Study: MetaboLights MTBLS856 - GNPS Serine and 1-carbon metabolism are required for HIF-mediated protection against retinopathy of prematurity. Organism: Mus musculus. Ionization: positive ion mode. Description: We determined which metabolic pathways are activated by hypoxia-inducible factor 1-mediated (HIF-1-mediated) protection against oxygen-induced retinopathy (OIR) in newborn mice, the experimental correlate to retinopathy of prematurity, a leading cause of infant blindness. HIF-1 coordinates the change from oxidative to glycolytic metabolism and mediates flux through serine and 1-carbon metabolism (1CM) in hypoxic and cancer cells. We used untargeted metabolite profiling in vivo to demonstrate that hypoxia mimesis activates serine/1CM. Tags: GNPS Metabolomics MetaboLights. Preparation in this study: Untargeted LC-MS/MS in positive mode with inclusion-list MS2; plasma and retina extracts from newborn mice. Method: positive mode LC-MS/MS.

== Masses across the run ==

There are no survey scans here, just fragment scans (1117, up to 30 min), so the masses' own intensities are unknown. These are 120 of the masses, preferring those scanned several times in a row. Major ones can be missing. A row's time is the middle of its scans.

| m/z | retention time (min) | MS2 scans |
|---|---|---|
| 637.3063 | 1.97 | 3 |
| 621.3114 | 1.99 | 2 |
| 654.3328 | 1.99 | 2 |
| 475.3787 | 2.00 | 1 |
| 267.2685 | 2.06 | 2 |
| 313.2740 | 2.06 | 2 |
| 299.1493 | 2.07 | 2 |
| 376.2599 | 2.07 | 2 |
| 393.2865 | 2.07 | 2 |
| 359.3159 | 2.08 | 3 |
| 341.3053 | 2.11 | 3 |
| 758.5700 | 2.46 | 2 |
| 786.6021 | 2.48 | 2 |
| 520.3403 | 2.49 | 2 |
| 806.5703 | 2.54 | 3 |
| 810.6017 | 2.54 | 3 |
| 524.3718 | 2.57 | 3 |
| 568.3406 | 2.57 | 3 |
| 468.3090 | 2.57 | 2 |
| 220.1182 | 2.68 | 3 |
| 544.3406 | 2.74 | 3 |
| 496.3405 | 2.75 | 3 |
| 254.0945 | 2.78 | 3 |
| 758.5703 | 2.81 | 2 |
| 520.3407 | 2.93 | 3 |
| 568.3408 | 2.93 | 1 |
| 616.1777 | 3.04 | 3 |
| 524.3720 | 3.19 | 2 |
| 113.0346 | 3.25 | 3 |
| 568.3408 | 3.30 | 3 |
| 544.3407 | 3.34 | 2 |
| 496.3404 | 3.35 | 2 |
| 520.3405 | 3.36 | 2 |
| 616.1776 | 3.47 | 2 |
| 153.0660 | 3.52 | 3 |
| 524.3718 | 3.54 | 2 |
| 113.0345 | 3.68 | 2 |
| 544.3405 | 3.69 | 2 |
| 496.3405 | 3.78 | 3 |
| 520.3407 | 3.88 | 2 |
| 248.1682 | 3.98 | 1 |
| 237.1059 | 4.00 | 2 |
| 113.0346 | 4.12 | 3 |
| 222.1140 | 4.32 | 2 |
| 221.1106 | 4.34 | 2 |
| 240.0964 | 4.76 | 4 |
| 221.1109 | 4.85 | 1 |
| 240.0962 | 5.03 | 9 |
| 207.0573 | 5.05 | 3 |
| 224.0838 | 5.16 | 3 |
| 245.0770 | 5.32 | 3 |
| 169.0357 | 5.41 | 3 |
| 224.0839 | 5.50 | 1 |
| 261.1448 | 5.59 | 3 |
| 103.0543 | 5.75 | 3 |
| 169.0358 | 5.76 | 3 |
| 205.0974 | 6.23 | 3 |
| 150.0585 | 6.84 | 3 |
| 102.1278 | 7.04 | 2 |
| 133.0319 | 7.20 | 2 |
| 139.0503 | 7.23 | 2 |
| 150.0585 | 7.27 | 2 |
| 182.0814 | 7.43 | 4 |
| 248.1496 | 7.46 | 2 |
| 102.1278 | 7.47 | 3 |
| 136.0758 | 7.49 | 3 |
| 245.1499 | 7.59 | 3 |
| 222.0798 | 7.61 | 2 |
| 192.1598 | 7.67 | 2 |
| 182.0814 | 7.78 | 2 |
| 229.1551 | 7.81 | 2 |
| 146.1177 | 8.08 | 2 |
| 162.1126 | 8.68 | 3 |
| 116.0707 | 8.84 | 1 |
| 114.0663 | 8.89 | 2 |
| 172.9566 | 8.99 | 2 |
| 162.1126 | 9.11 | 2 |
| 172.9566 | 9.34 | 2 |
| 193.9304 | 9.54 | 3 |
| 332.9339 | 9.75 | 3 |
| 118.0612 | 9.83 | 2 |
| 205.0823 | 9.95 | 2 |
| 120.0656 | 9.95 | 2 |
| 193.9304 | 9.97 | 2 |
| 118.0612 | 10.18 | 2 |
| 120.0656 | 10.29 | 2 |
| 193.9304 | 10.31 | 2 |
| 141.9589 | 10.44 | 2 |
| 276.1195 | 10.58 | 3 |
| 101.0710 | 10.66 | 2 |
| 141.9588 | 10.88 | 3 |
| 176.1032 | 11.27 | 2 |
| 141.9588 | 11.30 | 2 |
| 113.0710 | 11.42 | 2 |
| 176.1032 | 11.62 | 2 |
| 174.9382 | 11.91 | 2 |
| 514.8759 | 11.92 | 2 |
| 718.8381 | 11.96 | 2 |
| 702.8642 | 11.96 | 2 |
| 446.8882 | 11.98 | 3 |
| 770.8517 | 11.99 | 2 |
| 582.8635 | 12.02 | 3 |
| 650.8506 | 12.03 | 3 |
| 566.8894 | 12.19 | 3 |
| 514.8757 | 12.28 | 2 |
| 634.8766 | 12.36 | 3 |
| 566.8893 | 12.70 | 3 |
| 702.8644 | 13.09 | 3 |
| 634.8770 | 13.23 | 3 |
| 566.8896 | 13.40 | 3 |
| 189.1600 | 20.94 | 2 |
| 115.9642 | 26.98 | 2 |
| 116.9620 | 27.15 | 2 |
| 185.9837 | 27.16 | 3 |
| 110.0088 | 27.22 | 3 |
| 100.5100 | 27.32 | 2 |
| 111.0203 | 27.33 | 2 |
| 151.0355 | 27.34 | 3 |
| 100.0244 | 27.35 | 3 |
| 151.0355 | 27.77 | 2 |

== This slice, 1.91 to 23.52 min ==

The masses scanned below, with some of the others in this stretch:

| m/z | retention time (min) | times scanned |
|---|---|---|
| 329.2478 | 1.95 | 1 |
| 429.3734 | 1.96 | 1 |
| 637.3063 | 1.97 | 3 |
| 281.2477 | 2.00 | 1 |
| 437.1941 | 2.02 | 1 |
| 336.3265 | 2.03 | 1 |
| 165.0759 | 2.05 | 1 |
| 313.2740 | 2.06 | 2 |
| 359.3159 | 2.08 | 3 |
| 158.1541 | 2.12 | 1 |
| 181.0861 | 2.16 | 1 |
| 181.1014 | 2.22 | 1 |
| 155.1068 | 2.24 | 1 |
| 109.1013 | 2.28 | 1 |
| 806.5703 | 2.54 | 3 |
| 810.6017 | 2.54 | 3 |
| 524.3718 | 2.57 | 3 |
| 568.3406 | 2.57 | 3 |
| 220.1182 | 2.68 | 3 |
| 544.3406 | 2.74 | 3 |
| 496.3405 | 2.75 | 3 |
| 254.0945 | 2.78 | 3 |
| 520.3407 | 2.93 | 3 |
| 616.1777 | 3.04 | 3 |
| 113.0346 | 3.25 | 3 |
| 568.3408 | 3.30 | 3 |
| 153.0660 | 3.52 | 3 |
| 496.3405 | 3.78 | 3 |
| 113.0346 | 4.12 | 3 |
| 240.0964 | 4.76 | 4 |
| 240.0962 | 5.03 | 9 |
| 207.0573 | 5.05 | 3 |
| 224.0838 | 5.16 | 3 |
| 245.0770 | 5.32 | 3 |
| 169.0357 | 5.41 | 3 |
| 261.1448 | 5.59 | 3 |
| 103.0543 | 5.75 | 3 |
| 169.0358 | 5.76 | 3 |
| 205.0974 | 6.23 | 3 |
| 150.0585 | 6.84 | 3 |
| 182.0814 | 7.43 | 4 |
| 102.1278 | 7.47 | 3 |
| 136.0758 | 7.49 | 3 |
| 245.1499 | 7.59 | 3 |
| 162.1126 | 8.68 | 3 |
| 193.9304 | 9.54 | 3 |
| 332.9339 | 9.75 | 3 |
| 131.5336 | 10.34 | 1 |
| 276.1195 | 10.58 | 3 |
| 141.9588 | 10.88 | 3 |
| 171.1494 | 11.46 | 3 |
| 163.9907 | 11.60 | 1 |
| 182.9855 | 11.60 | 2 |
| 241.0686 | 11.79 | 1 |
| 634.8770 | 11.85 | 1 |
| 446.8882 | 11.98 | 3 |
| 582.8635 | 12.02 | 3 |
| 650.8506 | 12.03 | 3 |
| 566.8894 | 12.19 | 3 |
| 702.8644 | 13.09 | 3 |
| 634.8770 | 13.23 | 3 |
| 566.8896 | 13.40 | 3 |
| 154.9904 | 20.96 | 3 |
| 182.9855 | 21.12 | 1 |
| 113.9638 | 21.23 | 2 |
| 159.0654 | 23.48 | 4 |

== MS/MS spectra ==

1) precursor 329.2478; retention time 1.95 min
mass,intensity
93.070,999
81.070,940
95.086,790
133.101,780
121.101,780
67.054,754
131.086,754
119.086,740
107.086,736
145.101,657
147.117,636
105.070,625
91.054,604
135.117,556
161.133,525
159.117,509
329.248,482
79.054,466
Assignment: Ion formula C22H33O2+; adduct and structure open. Likely class: Fatty Acyls.
Assigned peaks:
329.248 precursor
161.133 C12H17+ (C10H16O2 lost)
159.117 C12H15+ (C10H18O2 lost)
147.117 C11H15+ (C11H18O2 lost)
145.101 C11H13+ (C11H20O2 lost)
135.117 C10H15+ (C12H18O2 lost)
133.101 C10H13+ (C12H20O2 lost)
131.086 C10H11+ (C12H22O2 lost)
121.101 C9H13+
119.086 C9H11+
107.086 C8H11+
105.070 C8H9+
95.086 C7H11+
93.070 C7H9+
91.054 C7H7+
81.070 C6H9+
79.054 C6H7+
67.054 C5H7+

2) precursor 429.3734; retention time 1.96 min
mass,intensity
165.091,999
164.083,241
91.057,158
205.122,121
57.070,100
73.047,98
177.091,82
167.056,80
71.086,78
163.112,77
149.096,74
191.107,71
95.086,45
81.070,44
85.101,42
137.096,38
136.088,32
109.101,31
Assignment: Ion C29H49O2+, likely [M+H]+ of C29H48O2; structure open. Likely class: Prenol lipids.
Assigned peaks:
205.122 C13H17O2+
191.107 C12H15O2+
177.091 C11H13O2+
165.091 C10H13O2+
164.083 C10H12O2+•
163.112 C11H15O+
149.096 C10H13O+
95.086 C7H11+
85.101 C6H13+
81.070 C6H9+
71.086 C5H11+
57.070 C4H9+
Possible structures for C29H48O2 [M+H]+ (probability):
CC(=CCCC(C)CCCC1(C)CCc2c(C)c(O)c(C)c(C)c2O1)CCCC(C)C, p=0.36
Cc1c(C)c2c(c(C)c1O)CCC(C)(CCCC(C)CCCC(C)CCC1CC1C)O2, p=0.04
something else, p=0.60

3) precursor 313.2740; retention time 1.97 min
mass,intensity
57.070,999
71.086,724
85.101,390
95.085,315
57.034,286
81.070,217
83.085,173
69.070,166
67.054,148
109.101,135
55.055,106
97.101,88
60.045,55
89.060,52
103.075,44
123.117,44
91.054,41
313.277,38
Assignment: Ion formula C19H37O3+; adduct and structure open. Likely class: Glycerolipids.
Assigned peaks:
313.277 precursor
123.117 C9H15+ (C10H22O3 lost)
109.101 C8H13+
103.075 C5H11O2+
97.101 C7H13+
95.085 C7H11+
91.054 C7H7+
85.101 C6H13+
83.085 C6H11+
81.070 C6H9+
71.086 C5H11+
69.070 C5H9+
67.054 C5H7+
57.070 C4H9+
57.034 C3H5O+
55.055 C4H7+

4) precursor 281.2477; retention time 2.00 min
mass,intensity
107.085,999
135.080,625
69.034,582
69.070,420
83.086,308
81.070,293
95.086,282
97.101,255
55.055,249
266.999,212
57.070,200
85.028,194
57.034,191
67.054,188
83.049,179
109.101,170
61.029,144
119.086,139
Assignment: Ion formula C18H33O2+; adduct and structure open.
Assigned peaks:
135.080 C9H11O+
119.086 C9H11+
109.101 C8H13+ (C10H20O2 lost)
107.085 C8H11+ (C10H22O2 lost)
97.101 C7H13+ (C11H20O2 lost)
95.086 C7H11+ (C11H22O2 lost)
85.028 C4H5O2+ (C14H28 lost)
83.086 C6H11+ (C12H22O2 lost)
83.049 C5H7O+ (C13H26O lost)
81.070 C6H9+
69.070 C5H9+
69.034 C4H5O+
67.054 C5H7+
61.029 C2H5O2+
57.070 C4H9+
57.034 C3H5O+
55.055 C4H7+

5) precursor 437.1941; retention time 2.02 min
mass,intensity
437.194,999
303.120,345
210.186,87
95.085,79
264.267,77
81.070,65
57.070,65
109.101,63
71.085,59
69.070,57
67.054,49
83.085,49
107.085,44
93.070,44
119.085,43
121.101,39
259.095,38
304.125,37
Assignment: Ion C24H30NaO6+, likely [M+Na]+ of C24H30O6; structure open.
Assigned peaks:
437.194 precursor
303.120 C15H20NaO5+ (C9H10O lost)
259.095 C13H16NaO4+ (C11H14O2 lost)
121.101 C9H13+
119.085 C9H11+
109.101 C8H13+
107.085 C8H11+
95.085 C7H11+
93.070 C7H9+
83.085 C6H11+
81.070 C6H9+
71.085 C5H11+
69.070 C5H9+
67.054 C5H7+
57.070 C4H9+
Possible structures for C24H30O6 [M+Na]+ (probability):
Dimethyldibenzylidene sorbitol, Cc1ccc(C2OC3COC(c4ccc(C)c(C)c4)OC3C(C(O)CO)O2)cc1C, p=0.28
Cc1ccc(C2OCC(C3OC(c4ccc(C)c(C)c4)OC3C(O)CO)O2)cc1C, p=0.03
CCc1ccc(C2OC3COC(c4ccc(CC)cc4)OC3C(C(O)CO)O2)cc1, p=0.03
something else, p=0.66

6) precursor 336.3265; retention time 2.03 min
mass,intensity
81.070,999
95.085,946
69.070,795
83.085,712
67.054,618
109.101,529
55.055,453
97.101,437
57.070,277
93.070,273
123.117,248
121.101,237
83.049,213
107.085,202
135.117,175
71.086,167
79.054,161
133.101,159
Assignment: Ion formula C22H42NO+; adduct and structure open.
Assigned peaks:
135.117 C10H15+
133.101 C10H13+
123.117 C9H15+
121.101 C9H13+
109.101 C8H13+
107.085 C8H11+
97.101 C7H13+
95.085 C7H11+
93.070 C7H9+
83.085 C6H11+
83.049 C5H7O+
81.070 C6H9+
79.054 C6H7+
71.086 C5H11+
69.070 C5H9+
67.054 C5H7+
57.070 C4H9+
55.055 C4H7+

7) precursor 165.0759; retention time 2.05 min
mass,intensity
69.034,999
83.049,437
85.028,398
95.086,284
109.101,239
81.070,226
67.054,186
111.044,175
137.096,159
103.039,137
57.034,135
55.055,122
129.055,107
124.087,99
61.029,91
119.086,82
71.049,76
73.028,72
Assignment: Ion formula C6H13O5+; adduct and structure open.
Assigned peaks:
129.055 C6H9O3+ (2 H2O lost)
111.044 C6H7O2+ (3 H2O lost)
103.039 C4H7O3+ (C2H6O2 lost)
85.028 C4H5O2+
83.049 C5H7O+
73.028 C3H5O2+ (C3H8O3 lost)
71.049 C4H7O+ (C2H6O4 lost)
69.034 C4H5O+
67.054 C5H7+
61.029 C2H5O2+ (C4H8O3 lost)
57.034 C3H5O+ (C3H8O4 lost)
55.055 C4H7+ (C2H6O5 lost)

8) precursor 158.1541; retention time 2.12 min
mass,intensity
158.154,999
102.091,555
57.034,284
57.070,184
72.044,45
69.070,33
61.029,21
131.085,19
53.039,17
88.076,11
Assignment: Ion C9H20NO+, likely [M+H]+ of C9H19NO; structure open.
Assigned peaks:
158.154 precursor
102.091 C5H12NO+ (C4H8 lost)
72.044 C3H6NO+ (C6H14 lost)
69.070 C5H9+ (C4H11NO lost)
57.070 C4H9+ (C5H11NO lost)
57.034 C3H5O+ (C6H15N lost)

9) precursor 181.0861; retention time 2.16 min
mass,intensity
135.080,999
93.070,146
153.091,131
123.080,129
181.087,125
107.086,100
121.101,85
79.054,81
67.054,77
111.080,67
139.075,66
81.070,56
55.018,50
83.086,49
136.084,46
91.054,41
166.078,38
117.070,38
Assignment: Ion formula C10H13O3+; adduct and structure open.
Assigned peaks:
181.087 precursor
153.091 C9H13O2+ (CO lost)
139.075 C8H11O2+ (C2H2O lost)
135.080 C9H11O+ (CH2O2 lost)
123.080 C8H11O+ (C2H2O2 lost)
111.080 C7H11O+ (C3H2O2 lost)
107.086 C8H11+ (C2H2O3 lost)
93.070 C7H9+ (C3H4O3 lost)
91.054 C7H7+ (C3H6O3 lost)
83.086 C6H11+ (C4H2O3 lost)
81.070 C6H9+ (C4H4O3 lost)
79.054 C6H7+ (C4H6O3 lost)
67.054 C5H7+ (C5H6O3 lost)
55.018 C3H3O+ (C7H10O2 lost)

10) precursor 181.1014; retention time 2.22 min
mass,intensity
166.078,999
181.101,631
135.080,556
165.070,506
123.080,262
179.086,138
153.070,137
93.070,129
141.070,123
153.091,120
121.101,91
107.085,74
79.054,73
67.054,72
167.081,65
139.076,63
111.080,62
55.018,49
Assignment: Ion formula C14H13+; adduct and structure open.
Assigned peaks:
181.101 precursor
166.078 C13H10+•
165.070 C13H9+ (CH4 lost)
153.070 C12H9+ (C2H4 lost)
141.070 C11H9+ (C3H4 lost)
93.070 C7H9+ (C7H4 lost)
79.054 C6H7+ (C8H6 lost)
67.054 C5H7+ (C9H6 lost)

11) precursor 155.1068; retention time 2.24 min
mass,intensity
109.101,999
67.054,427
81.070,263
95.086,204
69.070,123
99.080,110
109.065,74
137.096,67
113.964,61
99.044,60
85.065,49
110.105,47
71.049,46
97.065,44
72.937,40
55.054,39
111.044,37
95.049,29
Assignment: Ion C9H15O2+, likely [M+H]+ of C9H14O2; structure open.
Assigned peaks:
137.096 C9H13O+ (H2O lost)
109.101 C8H13+ (CH2O2 lost)
109.065 C7H9O+ (C2H6O lost)
99.080 C6H11O+ (C3H4O lost)
99.044 C5H7O2+ (C4H8 lost)
97.065 C6H9O+ (C3H6O lost)
95.086 C7H11+ (C2H4O2 lost)
85.065 C5H9O+ (C4H6O lost)
81.070 C6H9+ (C3H6O2 lost)
71.049 C4H7O+ (C5H8O lost)
69.070 C5H9+ (C4H6O2 lost)
67.054 C5H7+ (C4H8O2 lost)
Possible structures for C9H14O2 [M+H]+ (probability):
5-pent-1-enyloxolan-2-one, CCCC=CC1CCC(=O)O1, p=0.21
something else, p=0.79

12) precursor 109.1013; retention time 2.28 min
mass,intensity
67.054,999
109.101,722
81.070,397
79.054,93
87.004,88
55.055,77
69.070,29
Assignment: Ion formula C8H13+; adduct and structure open.
Assigned peaks:
109.101 precursor
81.070 C6H9+ (C2H4 lost)
79.054 C6H7+ (C2H6 lost)
67.054 C5H7+ (C3H6 lost)
55.055 C4H7+ (C4H6 lost)

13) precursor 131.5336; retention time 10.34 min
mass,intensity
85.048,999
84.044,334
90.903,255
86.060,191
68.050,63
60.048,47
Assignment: Formula: undetermined. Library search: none.

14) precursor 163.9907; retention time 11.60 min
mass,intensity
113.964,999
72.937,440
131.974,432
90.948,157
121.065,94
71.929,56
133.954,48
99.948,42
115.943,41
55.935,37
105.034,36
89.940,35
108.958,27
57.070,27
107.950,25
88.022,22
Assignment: Likely inorganic or metal-containing ion.

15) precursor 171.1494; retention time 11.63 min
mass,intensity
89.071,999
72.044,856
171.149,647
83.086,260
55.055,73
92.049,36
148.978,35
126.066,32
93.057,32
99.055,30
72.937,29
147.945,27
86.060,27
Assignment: Ion C9H19N2O+, likely [M+H]+ of C9H18N2O; structure open.
Assigned peaks:
171.149 precursor
89.071 C3H9N2O+ (C6H10 lost)
83.086 C6H11+ (C3H8N2O lost)
72.044 C3H6NO+ (C6H13N lost)
55.055 C4H7+ (C5H12N2O lost)
Possible structures for C9H18N2O [M+H]+ (probability):
3-Cyclohexyl-1,1-dimethylurea, CN(C)C(=O)NC1CCCCC1, p=0.28
something else, p=0.72

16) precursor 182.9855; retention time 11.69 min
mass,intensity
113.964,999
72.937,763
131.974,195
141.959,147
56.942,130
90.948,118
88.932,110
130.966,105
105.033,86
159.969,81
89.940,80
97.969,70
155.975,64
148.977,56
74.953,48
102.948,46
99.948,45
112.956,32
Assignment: Likely inorganic or metal-containing ion.

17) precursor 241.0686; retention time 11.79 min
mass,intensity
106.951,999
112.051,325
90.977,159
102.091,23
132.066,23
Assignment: Best ion formula, uncertain: C9H14NaO6+. Another ion of the same compound would help confirm this. Some main peaks are unassigned, so the spectrum may be mixed.

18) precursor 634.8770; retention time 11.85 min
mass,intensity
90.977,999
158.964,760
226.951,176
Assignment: Likely salt cluster ion.

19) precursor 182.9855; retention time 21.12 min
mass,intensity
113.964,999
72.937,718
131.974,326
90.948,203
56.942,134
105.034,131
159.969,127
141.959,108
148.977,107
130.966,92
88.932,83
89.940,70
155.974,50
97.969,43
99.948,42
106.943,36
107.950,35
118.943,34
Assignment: Likely inorganic or metal-containing ion.

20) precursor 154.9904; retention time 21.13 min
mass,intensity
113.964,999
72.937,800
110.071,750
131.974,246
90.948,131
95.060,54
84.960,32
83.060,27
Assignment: Probably not a sample metabolite as such: iron adduct ion, FeC4H7N2O+.

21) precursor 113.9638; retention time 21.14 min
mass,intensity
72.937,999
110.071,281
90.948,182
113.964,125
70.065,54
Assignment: Likely inorganic or metal-containing ion.

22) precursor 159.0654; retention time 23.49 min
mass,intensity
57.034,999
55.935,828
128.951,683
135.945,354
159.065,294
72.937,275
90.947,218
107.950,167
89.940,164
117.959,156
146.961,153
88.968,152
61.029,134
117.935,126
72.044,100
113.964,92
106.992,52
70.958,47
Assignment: Best ion formula, uncertain: C7H11O4+. Some main peaks are unassigned, so the spectrum may be mixed.

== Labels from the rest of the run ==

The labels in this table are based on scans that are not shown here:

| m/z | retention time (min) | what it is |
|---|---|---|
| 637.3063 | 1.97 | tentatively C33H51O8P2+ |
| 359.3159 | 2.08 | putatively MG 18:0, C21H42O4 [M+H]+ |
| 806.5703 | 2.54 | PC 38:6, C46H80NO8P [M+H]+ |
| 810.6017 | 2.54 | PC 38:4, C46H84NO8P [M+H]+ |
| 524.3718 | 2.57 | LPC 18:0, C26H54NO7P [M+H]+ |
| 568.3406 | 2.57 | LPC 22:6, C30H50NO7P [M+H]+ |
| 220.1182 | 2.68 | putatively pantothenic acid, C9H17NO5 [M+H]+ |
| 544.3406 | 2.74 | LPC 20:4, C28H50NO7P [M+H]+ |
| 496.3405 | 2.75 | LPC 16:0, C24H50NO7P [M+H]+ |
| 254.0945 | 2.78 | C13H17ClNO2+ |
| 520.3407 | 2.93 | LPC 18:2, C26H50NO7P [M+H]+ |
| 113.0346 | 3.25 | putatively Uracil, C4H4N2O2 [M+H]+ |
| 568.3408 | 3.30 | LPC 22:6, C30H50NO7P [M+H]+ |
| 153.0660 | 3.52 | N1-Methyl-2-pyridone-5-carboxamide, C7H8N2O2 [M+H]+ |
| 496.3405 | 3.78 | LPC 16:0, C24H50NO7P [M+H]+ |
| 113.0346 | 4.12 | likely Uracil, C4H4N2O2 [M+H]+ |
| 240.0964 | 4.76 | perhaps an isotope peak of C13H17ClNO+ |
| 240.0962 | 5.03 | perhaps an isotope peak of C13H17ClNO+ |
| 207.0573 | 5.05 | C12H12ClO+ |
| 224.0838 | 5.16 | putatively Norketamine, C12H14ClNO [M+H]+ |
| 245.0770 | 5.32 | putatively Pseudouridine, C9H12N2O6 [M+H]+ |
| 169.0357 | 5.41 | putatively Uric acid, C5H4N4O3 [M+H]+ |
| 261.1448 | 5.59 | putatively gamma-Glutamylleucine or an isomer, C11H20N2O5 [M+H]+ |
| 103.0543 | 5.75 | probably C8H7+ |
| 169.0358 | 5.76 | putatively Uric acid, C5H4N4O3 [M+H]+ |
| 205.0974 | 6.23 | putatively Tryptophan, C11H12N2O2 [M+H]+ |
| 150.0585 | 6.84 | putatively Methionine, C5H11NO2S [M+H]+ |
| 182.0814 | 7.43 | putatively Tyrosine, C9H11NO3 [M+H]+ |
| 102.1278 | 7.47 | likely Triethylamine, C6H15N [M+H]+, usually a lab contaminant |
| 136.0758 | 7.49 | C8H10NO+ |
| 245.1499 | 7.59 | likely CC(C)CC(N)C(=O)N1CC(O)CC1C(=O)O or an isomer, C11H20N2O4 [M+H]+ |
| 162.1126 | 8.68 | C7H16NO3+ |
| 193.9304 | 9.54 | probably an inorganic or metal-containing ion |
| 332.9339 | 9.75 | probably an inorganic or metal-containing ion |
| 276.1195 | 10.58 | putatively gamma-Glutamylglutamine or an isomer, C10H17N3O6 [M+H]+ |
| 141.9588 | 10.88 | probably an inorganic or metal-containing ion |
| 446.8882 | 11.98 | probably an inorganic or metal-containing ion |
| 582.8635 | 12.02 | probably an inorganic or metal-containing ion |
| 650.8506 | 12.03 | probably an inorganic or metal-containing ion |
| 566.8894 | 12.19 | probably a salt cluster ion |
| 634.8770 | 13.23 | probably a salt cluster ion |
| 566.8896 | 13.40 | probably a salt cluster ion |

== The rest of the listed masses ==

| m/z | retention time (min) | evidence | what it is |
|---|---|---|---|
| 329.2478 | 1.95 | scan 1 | C22H33O2+ |
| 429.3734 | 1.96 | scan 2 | probably C29H48O2 [M+H]+ |
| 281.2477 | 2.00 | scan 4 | C18H33O2+ |
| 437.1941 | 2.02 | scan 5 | probably C24H30O6 [M+Na]+ |
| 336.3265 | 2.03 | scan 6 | C22H42NO+ |
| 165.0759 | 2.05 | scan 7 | C6H13O5+ |
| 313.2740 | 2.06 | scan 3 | C19H37O3+ |
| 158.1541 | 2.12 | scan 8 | probably C9H19NO [M+H]+ |
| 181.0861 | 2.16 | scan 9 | C10H13O3+ |
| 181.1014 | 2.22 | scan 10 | C14H13+ |
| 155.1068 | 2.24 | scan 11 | probably C9H14O2 [M+H]+ |
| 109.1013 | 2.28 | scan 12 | C8H13+ |
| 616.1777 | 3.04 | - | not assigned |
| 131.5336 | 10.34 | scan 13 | not assigned |
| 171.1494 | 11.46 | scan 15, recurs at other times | probably C9H18N2O [M+H]+ (perhaps background, or a peak's tail) |
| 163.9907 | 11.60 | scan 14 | probably an inorganic or metal-containing ion |
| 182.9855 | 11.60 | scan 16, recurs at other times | probably an inorganic or metal-containing ion (perhaps background, or a peak's tail) |
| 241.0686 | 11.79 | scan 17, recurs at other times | tentatively C9H14NaO6+ (the spectrum may be mixed) (perhaps background, or a peak's tail) |
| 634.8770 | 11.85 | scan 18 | probably a salt cluster ion |
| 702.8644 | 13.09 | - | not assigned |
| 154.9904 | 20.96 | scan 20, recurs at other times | probably an iron adduct ion (perhaps background, or a peak's tail) |
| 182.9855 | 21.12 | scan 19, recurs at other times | probably an inorganic or metal-containing ion (perhaps background, or a peak's tail) |
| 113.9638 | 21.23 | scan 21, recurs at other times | probably an inorganic or metal-containing ion (perhaps background, or a peak's tail) |
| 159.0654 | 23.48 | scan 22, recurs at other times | tentatively C7H11O4+ (the spectrum may be mixed) (perhaps background, or a peak's tail) |